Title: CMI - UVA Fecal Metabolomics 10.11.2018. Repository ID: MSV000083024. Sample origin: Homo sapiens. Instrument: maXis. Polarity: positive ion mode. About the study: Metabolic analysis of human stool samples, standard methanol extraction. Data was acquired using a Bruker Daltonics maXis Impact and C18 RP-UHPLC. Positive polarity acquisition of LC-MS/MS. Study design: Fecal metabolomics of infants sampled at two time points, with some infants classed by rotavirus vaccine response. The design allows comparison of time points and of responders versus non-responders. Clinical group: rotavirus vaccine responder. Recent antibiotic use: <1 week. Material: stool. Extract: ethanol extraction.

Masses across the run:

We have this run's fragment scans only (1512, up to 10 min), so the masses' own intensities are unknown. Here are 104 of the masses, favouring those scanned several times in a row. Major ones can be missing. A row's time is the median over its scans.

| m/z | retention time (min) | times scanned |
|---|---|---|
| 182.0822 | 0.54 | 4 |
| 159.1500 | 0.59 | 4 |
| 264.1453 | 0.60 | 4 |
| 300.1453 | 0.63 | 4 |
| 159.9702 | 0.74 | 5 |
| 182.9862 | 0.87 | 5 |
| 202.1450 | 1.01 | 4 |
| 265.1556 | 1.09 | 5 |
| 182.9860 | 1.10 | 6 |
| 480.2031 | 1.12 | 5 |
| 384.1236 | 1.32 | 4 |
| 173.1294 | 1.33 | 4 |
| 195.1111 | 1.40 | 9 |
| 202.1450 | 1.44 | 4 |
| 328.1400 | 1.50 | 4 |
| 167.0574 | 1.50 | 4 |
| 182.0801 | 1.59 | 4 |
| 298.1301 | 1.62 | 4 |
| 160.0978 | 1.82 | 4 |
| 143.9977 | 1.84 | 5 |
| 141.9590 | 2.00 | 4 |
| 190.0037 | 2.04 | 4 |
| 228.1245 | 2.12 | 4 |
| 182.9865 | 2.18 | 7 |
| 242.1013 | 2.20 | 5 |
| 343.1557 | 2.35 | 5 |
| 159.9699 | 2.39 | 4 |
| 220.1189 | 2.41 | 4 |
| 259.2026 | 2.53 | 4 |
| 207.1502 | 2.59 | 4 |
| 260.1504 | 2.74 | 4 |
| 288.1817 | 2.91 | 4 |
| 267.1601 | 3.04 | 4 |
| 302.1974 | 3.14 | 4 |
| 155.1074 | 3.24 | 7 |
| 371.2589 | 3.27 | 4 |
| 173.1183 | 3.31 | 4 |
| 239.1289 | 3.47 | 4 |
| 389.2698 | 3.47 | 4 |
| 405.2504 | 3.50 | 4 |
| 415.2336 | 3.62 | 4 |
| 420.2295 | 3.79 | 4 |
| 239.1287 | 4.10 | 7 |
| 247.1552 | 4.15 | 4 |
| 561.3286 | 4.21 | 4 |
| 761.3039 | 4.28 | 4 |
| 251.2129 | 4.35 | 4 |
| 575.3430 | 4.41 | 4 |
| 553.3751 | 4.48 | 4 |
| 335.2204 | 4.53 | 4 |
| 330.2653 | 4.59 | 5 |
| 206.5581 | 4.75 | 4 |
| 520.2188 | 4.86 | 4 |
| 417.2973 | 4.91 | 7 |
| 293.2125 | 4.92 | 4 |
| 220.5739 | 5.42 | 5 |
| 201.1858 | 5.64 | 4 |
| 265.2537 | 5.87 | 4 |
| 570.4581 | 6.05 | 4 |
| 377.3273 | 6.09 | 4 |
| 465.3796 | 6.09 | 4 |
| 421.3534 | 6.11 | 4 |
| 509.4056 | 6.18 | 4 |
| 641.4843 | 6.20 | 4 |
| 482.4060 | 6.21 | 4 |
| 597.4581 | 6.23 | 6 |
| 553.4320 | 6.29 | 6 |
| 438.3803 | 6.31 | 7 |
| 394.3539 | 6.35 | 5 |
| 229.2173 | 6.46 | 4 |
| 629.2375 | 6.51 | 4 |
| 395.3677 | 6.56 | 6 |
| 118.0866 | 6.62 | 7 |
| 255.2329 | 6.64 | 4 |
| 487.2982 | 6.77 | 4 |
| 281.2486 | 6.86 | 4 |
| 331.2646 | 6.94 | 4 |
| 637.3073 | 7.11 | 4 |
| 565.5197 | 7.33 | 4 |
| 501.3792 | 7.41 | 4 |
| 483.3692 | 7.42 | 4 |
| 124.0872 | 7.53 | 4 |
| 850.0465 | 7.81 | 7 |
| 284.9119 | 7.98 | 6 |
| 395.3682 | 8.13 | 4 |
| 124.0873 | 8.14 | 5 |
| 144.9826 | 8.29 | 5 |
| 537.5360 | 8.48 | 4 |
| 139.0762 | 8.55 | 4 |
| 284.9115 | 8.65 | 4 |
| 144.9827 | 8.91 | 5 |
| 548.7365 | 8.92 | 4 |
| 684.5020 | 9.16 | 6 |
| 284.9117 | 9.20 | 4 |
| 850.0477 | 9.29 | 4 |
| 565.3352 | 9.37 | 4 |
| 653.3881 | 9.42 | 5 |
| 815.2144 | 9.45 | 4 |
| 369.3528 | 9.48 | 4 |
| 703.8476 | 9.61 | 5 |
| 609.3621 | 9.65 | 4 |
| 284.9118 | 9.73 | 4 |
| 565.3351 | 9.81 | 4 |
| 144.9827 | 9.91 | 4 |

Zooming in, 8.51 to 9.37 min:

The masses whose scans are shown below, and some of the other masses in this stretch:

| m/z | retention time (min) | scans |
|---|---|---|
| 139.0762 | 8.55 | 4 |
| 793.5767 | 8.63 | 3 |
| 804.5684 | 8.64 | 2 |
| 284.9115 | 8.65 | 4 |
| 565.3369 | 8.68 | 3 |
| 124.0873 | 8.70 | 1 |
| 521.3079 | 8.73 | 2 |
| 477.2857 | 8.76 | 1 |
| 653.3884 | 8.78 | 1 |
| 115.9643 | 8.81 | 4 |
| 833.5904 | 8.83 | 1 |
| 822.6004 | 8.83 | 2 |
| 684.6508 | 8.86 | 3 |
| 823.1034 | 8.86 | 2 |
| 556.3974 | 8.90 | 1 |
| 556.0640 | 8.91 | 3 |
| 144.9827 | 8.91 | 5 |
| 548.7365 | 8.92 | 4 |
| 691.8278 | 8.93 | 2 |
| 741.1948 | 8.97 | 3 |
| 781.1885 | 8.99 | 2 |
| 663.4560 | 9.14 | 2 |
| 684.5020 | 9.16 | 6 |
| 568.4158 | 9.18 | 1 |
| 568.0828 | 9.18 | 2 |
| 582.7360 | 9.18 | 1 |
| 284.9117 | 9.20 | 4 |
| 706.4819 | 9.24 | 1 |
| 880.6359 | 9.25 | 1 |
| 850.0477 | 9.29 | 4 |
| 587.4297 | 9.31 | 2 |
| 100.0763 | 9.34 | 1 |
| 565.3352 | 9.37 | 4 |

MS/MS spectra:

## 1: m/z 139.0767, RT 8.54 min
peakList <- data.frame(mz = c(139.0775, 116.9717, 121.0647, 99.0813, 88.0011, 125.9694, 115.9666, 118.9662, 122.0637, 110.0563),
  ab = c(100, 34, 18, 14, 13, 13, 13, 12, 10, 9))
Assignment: Small ions: 99.0813 C6H11O+. No confident formula. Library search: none.

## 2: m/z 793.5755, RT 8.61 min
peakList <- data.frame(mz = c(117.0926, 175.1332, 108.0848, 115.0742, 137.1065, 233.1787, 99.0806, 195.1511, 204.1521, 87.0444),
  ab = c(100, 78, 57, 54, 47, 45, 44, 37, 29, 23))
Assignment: Small ions: 99.0806 C6H11O+, 87.0444 C4H7O2+. No confident formula. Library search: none.

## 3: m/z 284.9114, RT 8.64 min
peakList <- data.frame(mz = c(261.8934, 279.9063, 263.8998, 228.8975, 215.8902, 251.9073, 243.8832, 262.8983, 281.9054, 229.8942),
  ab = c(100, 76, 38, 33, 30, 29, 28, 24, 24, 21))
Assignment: Reads as inorganic or metal-containing ion.

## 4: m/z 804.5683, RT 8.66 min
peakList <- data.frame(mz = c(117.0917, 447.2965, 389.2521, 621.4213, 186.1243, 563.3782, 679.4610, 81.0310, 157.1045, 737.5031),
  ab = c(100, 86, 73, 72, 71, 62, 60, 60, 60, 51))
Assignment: Small ions: 117.0917 C6H13O2+. No confident formula. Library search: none.

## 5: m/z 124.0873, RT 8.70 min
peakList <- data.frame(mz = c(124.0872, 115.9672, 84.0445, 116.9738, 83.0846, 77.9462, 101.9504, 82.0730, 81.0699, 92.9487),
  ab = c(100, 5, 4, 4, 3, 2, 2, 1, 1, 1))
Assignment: Ion formula probably C6H10N3+.

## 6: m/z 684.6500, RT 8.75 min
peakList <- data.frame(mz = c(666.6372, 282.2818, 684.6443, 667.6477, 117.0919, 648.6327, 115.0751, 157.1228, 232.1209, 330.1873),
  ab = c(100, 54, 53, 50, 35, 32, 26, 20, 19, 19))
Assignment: Losses from the precursor: H2O to 666.6372. Small ions: 157.1228 C9H17O2+, 117.0919 C6H13O2+. No confident formula. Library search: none.

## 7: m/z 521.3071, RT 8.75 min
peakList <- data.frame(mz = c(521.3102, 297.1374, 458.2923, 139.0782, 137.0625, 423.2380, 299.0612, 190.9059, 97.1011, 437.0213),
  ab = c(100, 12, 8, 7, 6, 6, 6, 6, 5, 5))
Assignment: Small ions: 97.1011 C7H13+. No confident formula. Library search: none.

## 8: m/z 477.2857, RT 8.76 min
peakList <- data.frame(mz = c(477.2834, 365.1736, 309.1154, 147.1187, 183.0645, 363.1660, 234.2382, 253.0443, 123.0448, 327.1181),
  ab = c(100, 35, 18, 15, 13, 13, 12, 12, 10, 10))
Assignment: Small ions: 123.0448 C7H7O2+. No confident formula. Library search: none.

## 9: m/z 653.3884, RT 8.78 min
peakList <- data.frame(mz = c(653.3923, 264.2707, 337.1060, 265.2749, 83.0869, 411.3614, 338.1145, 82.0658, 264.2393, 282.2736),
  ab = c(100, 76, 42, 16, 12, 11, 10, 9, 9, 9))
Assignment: Small ions: 82.0658 C5H8N+. No confident formula. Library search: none.

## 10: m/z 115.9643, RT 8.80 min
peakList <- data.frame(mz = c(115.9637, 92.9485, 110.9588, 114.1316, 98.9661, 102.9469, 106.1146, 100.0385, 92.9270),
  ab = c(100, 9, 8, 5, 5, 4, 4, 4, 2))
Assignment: Reads as inorganic or metal-containing ion.

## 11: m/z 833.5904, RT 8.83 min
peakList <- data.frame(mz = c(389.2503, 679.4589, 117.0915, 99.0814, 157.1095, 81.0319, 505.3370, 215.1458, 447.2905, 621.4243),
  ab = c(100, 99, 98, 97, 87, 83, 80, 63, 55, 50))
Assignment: Small ions: 117.0915 C6H13O2+, 99.0814 C6H11O+. No confident formula. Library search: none.

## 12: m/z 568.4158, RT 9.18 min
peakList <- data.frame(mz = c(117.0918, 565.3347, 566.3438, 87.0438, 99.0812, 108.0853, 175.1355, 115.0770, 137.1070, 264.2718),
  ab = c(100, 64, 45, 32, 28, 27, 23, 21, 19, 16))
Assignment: Small ions: 117.0918 C6H13O2+, 99.0812 C6H11O+, 87.0438 C4H7O2+. No confident formula. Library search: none.

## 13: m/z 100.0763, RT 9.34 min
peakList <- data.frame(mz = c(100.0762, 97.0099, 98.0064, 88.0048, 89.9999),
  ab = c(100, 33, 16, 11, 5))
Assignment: Ion formula probably C5H10NO+. This ion alone may not settle the call.

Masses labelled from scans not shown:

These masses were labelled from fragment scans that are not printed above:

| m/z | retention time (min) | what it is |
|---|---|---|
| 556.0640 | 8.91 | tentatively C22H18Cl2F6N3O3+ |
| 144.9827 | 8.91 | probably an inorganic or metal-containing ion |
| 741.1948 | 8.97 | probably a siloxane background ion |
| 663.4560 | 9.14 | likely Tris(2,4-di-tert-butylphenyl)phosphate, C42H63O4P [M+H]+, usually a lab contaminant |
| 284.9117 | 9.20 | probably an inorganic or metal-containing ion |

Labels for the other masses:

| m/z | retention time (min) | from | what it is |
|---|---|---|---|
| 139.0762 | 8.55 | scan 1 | unlabelled |
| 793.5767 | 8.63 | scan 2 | unlabelled |
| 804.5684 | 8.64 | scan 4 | unlabelled |
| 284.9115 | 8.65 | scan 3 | probably an inorganic or metal-containing ion |
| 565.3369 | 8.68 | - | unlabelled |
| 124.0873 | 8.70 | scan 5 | tentatively C6H10N3+ |
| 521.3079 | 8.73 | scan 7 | unlabelled |
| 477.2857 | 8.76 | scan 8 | unlabelled |
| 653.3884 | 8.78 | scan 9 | unlabelled |
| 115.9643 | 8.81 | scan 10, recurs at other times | probably an inorganic or metal-containing ion (perhaps background, or a peak's tail) |
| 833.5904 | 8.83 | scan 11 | unlabelled |
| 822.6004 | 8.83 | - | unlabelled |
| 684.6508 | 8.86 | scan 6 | unlabelled |
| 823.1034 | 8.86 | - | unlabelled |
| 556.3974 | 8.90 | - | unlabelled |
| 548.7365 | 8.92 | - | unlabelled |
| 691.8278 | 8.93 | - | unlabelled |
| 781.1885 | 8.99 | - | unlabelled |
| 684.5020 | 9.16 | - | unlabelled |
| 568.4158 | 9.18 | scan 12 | unlabelled |
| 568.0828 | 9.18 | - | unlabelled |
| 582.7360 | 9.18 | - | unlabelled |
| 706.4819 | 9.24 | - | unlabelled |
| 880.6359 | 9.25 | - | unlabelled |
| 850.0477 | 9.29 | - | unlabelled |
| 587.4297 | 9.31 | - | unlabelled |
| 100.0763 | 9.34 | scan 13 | tentatively C5H10NO+ |
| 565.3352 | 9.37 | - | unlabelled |